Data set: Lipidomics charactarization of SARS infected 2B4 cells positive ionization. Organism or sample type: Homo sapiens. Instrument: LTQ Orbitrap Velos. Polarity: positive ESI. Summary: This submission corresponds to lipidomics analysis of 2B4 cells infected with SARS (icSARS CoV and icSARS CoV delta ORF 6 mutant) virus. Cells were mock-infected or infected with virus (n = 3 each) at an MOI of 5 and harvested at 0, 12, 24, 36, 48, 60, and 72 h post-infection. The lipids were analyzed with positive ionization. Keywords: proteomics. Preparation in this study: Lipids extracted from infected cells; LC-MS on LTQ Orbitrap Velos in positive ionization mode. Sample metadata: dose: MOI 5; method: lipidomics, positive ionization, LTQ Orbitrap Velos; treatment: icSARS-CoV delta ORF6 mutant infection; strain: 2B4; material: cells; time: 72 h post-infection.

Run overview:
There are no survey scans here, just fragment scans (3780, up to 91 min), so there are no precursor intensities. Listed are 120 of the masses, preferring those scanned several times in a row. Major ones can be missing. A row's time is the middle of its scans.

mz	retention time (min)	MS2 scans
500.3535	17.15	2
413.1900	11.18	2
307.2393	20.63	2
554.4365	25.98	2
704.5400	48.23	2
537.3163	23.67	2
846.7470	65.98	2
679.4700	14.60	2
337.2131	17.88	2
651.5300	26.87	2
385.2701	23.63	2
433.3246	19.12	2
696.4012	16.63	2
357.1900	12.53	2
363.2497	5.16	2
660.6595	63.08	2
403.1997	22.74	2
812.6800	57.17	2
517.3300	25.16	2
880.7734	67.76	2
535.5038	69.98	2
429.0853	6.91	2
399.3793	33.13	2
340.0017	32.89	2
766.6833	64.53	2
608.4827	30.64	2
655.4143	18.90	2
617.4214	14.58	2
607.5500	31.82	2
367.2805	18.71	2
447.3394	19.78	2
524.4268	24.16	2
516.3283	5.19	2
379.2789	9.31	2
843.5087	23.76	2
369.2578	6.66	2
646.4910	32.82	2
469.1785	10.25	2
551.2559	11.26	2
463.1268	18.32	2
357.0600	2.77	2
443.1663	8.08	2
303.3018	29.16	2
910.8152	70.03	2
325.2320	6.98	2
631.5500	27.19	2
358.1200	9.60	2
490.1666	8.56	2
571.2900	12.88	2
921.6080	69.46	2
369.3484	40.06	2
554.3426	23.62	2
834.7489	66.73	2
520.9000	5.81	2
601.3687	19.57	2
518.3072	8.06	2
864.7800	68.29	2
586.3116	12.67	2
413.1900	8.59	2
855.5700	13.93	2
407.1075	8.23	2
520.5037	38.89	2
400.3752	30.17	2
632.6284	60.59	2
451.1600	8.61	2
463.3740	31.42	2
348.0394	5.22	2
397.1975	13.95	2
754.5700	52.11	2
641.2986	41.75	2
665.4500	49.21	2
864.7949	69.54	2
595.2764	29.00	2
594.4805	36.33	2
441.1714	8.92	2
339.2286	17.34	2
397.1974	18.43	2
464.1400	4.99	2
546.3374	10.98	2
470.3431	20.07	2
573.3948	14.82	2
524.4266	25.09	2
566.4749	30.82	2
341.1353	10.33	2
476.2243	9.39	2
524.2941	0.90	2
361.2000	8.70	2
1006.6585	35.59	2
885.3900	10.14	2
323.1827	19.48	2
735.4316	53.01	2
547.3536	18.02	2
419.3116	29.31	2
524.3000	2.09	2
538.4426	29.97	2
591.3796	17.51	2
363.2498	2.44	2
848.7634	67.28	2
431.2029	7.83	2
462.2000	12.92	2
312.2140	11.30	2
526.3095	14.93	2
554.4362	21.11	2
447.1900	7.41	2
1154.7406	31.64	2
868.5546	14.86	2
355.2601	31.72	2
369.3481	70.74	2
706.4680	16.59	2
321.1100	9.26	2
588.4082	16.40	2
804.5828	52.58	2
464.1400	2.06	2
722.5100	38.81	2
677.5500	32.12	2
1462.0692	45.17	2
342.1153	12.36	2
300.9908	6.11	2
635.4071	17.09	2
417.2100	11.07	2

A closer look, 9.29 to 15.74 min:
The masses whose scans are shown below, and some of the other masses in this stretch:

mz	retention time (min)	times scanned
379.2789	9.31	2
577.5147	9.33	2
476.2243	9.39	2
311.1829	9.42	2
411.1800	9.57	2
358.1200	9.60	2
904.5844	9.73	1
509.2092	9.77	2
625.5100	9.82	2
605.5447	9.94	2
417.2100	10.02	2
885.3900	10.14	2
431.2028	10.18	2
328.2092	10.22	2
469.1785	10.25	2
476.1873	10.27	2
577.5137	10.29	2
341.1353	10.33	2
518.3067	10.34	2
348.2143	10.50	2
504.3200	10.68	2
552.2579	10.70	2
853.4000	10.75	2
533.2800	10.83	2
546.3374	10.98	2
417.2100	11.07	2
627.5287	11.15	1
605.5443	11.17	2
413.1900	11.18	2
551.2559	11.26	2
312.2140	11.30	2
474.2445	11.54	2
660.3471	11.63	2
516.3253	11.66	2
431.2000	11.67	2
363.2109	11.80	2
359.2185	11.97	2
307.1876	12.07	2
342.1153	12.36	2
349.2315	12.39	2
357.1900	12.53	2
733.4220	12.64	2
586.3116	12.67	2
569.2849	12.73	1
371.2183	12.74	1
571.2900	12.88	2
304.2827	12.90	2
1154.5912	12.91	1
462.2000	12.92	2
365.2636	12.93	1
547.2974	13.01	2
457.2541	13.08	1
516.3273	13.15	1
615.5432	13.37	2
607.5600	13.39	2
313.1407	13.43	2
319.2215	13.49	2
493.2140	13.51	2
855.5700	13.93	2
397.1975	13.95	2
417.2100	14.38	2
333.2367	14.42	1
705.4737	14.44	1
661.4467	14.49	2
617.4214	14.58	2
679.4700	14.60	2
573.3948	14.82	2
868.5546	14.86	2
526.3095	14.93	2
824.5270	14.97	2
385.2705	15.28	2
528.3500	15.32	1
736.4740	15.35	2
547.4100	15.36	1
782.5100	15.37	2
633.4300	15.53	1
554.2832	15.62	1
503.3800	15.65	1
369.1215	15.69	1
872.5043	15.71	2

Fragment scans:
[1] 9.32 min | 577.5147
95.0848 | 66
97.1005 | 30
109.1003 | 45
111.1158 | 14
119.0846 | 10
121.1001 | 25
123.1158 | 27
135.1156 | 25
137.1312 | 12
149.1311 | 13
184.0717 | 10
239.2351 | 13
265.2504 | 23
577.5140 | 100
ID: The ion is C37H69O4+. Class: Glycerolipids.
Fragment ions:
- 95.0848 C7H11+
- 97.1005 C7H13+
- 109.1003 C8H13+
- 111.1158 C8H15+
- 119.0846 C9H11+
- 121.1001 C9H13+
- 123.1158 C9H15+
- 135.1156 C10H15+
- 137.1312 C10H17+
- 149.1311 C11H17+
- 239.2351 C16H31O+
- 265.2504 C18H33O+
- 577.5140 precursor

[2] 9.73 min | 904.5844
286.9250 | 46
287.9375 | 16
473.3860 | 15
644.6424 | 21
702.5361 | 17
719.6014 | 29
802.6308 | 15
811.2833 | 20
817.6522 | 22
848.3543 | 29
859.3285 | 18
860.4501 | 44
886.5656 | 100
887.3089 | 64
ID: Ion formula probably C47H87NO13P+. Another ion of the same compound would help confirm this. Much of the strong signal is not assigned to this ion.

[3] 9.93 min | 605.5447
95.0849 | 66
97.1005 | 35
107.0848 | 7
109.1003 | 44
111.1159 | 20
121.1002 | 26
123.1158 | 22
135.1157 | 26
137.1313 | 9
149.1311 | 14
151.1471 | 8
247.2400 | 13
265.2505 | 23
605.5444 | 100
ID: Ion C39H73O4+, likely [M+H-H2O]+ of C39H74O5; structure open. Class: Glycerolipids.
Fragment ions:
- 95.0849 C7H11+
- 97.1005 C7H13+
- 107.0848 C8H11+
- 109.1003 C8H13+
- 111.1159 C8H15+
- 121.1002 C9H13+
- 123.1158 C9H15+
- 135.1157 C10H15+
- 137.1313 C10H17+
- 149.1311 C11H17+
- 151.1471 C11H19+
- 247.2400 C18H31+
- 265.2505 C18H33O+
- 605.5444 precursor

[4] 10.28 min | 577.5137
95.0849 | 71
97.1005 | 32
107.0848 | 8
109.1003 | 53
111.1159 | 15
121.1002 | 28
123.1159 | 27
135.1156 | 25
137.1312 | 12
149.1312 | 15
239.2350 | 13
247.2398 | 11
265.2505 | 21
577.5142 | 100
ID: The ion is C37H69O4+. Class: Glycerolipids.
Fragment ions:
- 95.0849 C7H11+
- 97.1005 C7H13+
- 107.0848 C8H11+
- 109.1003 C8H13+
- 111.1159 C8H15+
- 121.1002 C9H13+
- 123.1159 C9H15+
- 135.1156 C10H15+
- 137.1312 C10H17+
- 149.1312 C11H17+
- 239.2350 C16H31O+
- 247.2398 C18H31+
- 265.2505 C18H33O+
- 577.5142 precursor

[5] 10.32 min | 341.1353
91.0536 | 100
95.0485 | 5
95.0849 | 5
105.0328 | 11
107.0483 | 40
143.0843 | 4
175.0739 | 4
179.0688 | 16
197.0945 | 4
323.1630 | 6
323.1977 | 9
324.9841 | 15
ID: Ion C20H21O5+, likely [M+H]+ of C20H20O5; structure open.
Fragment ions:
- 91.0536 C7H7+
- 95.0485 C6H7O+
- 95.0849 C7H11+
- 105.0328 C7H5O+
- 107.0483 C7H7O+
- 143.0843 C11H11+ (C9H10O5 lost)
- 175.0739 C11H11O2+ (C9H10O3 lost)
- 179.0688 C10H11O3+ (C10H10O2 lost)
- 197.0945 C14H13O+ (C6H8O4 lost)

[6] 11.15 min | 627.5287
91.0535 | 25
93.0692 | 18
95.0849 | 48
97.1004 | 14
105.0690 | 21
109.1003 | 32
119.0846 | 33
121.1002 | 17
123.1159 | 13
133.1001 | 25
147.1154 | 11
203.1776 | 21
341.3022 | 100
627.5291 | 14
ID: Ion C41H71O4+, likely [M+H-H2O]+ of C41H72O5; structure open. Class: Glycerolipids.
Fragment ions:
- 91.0535 C7H7+
- 93.0692 C7H9+
- 95.0849 C7H11+
- 97.1004 C7H13+
- 105.0690 C8H9+
- 109.1003 C8H13+
- 119.0846 C9H11+
- 121.1002 C9H13+
- 123.1159 C9H15+
- 133.1001 C10H13+
- 147.1154 C11H15+
- 203.1776 C15H23+
- 341.3022 C21H41O3+
- 627.5291 precursor

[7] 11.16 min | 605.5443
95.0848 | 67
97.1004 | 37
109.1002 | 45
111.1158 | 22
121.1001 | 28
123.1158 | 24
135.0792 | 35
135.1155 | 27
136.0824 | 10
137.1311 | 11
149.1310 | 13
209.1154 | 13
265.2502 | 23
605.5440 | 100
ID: The ion is C39H73O4+.
Fragment ions:
- 95.0848 C7H11+
- 97.1004 C7H13+
- 109.1002 C8H13+
- 111.1158 C8H15+
- 121.1001 C9H13+
- 123.1158 C9H15+
- 135.0792 C9H11O+
- 135.1155 C10H15+
- 137.1311 C10H17+
- 149.1310 C11H17+
- 209.1154 C12H17O3+
- 265.2502 C18H33O+
- 605.5440 precursor

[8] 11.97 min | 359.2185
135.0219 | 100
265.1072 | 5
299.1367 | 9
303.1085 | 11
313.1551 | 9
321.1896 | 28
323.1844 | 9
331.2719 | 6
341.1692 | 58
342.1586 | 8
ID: The ion is C22H31O4+.

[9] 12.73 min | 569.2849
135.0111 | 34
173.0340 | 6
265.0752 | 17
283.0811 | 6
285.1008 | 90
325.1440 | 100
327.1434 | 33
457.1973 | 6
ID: Ion formula probably C36H41O6+. A better scan would help confirm this. Much of the strong signal is not assigned to this ion.

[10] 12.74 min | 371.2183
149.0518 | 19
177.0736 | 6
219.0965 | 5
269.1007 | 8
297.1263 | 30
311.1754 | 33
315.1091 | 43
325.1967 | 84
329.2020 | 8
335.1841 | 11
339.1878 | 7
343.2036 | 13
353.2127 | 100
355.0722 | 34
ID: Ion formula probably C23H31O4+. Much of the strong signal is not assigned to this ion.

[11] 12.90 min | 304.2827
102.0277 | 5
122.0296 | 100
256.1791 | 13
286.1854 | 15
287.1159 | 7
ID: The ion is C17H38NO3+. A better scan would help confirm this. Much of the strong signal is not assigned to this ion.

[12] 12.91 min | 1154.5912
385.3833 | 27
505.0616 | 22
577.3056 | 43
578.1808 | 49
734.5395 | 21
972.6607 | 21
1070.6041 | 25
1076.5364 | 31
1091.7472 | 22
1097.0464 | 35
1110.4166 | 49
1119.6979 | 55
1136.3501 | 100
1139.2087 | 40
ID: Ion formula probably C72H84NO12+. Another ion of the same compound would help confirm this. Much of the strong signal is not assigned to this ion.

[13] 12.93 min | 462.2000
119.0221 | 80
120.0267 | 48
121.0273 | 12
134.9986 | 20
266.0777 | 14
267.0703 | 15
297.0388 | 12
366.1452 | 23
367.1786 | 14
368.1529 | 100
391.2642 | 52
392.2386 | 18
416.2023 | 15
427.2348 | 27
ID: Ion formula probably C26H28N3O5+. A better scan would help confirm this.

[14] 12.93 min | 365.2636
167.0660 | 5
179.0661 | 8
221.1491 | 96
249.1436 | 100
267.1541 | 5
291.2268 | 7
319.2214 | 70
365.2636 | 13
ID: Neutral losses: C2H6O to 319.2214. Formula candidates: C20H38NaO4+, score 0.13; C20H36F3O2+, score 0.09. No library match.

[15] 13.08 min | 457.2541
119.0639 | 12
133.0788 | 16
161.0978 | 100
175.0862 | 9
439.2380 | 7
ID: Ion formula probably C27H37O6+. A better scan would help confirm this. Much of the strong signal is not assigned to this ion.

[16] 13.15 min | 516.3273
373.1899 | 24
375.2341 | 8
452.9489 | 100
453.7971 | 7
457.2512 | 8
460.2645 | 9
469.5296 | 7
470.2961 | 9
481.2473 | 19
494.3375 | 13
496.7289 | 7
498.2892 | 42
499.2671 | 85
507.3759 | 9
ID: Ion formula probably C30H46NO6+. A better scan would help confirm this. Much of the strong signal is not assigned to this ion.

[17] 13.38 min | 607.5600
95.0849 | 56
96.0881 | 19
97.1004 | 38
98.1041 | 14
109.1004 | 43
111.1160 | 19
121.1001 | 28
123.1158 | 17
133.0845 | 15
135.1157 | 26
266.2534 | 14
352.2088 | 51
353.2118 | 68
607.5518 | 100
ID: Small ions: 135.1157 C10H15+, 133.0845 C6H13O3+, 123.1158 C9H15+, 121.1001 C9H13+, 111.1160 C8H15+, 109.1004 C8H13+, 97.1004 C7H13+, 95.0849 C7H11+. Commonly read as 133.0845 (polyethylene glycol unit), though other structures fit. No confident formula. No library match.

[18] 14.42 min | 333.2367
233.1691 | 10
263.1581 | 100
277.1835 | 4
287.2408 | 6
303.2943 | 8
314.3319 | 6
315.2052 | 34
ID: Ion formula probably C17H29N6O+.

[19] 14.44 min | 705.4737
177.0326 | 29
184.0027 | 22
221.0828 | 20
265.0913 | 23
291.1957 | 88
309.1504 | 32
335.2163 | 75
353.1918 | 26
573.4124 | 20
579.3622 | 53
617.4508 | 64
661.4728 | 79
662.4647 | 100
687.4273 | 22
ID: Ion formula probably C37H69O12+. A better scan would help confirm this.

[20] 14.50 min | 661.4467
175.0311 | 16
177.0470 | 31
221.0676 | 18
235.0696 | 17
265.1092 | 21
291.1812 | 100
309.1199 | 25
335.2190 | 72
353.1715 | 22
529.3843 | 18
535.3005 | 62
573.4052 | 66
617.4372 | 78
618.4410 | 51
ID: Ion formula probably C35H65O11+. A better scan would help confirm this.

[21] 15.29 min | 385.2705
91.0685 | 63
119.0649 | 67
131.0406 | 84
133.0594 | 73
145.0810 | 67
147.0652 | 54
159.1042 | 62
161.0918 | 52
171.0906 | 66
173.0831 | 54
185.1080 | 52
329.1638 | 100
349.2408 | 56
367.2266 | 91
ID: Ion formula probably C25H37O3+. A better scan would help confirm this. Much of the strong signal is not assigned to this ion.

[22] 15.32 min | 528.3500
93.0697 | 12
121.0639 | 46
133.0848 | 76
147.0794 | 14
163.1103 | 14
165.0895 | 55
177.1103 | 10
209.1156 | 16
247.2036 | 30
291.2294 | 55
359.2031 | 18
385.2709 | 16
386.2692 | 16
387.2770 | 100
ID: Ion formula probably C28H50NO8+. The call may need more than this one scan.
Fragment ions:
- 93.0697 C7H9+
- 121.0639 C8H9O+
- 147.0794 C10H11O+
- 163.1103 C11H15O+
- 165.0895 C10H13O2+
- 209.1156 C12H17O3+
- 247.2036 C17H27O+
- 291.2294 C19H31O2+
- 359.2031 C18H31O7+ (C10H19NO lost)
- 385.2709 C25H37O3+

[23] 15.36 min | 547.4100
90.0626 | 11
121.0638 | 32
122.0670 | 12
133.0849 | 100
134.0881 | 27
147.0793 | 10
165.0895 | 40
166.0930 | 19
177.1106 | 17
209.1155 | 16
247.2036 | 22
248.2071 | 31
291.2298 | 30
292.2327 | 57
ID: Small ions: 133.0849 C6H13O3+, 121.0638 C8H9O+. Commonly read as 133.0849 (polyethylene glycol unit), though other structures fit. No confident formula. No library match.

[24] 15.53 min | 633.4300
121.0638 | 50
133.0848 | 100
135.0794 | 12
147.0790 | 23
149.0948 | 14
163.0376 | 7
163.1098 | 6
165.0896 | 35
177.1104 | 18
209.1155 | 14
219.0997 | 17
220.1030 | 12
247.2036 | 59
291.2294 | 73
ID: Ion formula probably C32H61N2O10+.
Chance of each structure for C32H57NO10 [M+NH4]+:
- CCCCCCCCCc1ccc(OCCOCCOCCOCCOCCOCCOCCOCCOC(N)=O)cc1 (in silico) (0.18)
- other (0.82)
Fragment ions:
- 121.0638 C8H9O+
- 133.0848 C6H13O3+
- 135.0794 C9H11O+
- 147.0790 C10H11O+
- 149.0948 C10H13O+
- 163.0376 C9H7O3+
- 163.1098 C11H15O+
- 165.0896 C10H13O2+
- 177.1104 C8H17O4+
- 209.1155 C12H17O3+
- 219.0997 C13H15O3+
- 247.2036 C17H27O+
- 291.2294 C19H31O2+

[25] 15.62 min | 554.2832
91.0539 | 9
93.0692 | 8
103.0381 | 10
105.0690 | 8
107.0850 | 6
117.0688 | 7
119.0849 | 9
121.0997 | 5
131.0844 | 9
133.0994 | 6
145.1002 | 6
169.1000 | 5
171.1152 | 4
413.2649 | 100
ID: Neutral losses: C2H8NO4P to 413.2649. Small ions: 145.1002 C11H13+, 131.0844 C10H11+, 121.0997 C9H13+, 119.0849 C9H11+, 117.0688 C9H9+, 107.0850 C8H11+, 105.0690 C8H9+, 103.0381 C4H7O3+, 93.0692 C7H9+, 91.0539 C7H7+. No confident formula. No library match.

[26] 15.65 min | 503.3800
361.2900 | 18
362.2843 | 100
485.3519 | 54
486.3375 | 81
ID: Ion formula probably C30H51N2O4+. A better scan would help confirm this.

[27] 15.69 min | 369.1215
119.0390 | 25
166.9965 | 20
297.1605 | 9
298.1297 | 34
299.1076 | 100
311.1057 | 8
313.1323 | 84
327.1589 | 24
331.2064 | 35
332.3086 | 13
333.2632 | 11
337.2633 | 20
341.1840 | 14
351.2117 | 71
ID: The ion is C21H22O4P+. A better scan would help confirm this.

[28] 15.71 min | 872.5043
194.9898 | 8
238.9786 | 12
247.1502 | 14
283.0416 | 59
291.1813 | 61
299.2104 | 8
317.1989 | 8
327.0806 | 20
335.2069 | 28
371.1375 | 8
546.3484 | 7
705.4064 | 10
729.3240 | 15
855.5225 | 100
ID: Ion formula probably C48H74NO13+. A better scan would help confirm this.

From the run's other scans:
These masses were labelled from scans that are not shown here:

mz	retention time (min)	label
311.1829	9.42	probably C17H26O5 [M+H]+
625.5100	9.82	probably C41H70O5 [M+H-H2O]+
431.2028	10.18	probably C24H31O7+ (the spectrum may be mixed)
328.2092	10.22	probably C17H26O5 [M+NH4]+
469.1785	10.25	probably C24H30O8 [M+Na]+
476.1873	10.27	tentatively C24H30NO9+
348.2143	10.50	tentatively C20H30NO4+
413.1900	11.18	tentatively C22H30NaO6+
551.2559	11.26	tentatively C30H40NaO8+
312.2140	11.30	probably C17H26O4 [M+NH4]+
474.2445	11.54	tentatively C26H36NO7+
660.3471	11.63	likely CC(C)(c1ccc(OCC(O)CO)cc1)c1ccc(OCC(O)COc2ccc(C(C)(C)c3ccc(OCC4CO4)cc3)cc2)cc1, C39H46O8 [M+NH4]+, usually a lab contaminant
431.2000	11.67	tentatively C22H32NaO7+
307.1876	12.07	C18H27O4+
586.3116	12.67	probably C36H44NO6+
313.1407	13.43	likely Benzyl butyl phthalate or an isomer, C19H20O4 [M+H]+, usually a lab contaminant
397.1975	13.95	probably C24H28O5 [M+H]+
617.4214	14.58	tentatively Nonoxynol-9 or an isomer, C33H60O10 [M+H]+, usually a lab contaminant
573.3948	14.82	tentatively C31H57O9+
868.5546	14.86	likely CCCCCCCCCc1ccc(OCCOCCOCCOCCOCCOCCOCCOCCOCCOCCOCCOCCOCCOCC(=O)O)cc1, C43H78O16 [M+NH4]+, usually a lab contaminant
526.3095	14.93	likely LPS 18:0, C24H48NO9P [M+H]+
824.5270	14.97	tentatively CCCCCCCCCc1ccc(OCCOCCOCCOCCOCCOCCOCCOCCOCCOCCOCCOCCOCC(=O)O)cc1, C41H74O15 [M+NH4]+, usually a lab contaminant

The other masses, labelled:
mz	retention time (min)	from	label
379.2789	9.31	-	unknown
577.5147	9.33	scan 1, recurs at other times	C37H69O4+ (perhaps background, or a peak's tail)
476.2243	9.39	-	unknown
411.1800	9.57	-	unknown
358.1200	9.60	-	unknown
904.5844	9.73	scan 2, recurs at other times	tentatively C47H87NO13P+ (the spectrum may be mixed) (perhaps background, or a peak's tail)
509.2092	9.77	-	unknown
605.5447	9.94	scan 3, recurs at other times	probably C39H74O5 [M+H-H2O]+ (perhaps background, or a peak's tail)
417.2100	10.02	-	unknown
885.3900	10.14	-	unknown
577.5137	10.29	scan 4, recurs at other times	C37H69O4+ (perhaps background, or a peak's tail)
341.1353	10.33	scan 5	probably C20H20O5 [M+H]+
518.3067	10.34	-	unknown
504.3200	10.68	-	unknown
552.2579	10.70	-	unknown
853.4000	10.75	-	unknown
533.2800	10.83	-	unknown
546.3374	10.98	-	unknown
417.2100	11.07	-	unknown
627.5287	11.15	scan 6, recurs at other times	probably C41H72O5 [M+H-H2O]+ (perhaps background, or a peak's tail)
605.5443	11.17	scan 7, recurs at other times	C39H73O4+ (perhaps background, or a peak's tail)
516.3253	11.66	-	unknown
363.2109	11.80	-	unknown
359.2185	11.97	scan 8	C22H31O4+
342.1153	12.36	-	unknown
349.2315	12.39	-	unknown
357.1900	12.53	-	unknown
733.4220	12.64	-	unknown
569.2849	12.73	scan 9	tentatively C36H41O6+ (the spectrum may be mixed)
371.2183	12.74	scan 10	tentatively C23H31O4+ (the spectrum may be mixed)
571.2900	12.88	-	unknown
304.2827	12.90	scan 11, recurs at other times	probably C17H38NO3+ (the spectrum may be mixed) (perhaps background, or a peak's tail)
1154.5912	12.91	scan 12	tentatively C72H84NO12+ (the spectrum may be mixed)
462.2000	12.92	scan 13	tentatively C26H28N3O5+
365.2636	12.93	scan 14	unknown
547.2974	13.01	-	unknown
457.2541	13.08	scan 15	tentatively C27H37O6+ (the spectrum may be mixed)
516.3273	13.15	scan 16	tentatively C30H46NO6+ (the spectrum may be mixed)
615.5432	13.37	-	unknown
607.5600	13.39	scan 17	unknown
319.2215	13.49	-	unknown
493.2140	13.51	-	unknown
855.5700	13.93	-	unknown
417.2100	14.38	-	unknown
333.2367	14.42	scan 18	tentatively C17H29N6O+
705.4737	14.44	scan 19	tentatively C37H69O12+
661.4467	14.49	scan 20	tentatively C35H65O11+
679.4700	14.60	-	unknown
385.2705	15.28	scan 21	tentatively C25H37O3+ (the spectrum may be mixed)
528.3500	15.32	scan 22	tentatively C28H50NO8+
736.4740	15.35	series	likely an ethoxylated polymer, one of a series 44.026 Da apart in neutral mass
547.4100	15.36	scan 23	unknown
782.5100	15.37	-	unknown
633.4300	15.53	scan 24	tentatively C32H61N2O10+
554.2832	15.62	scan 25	unknown
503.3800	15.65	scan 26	tentatively C30H51N2O4+
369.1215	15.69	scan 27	probably C21H22O4P+
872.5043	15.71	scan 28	tentatively C48H74NO13+, in a PEG-type series, so probably a contaminant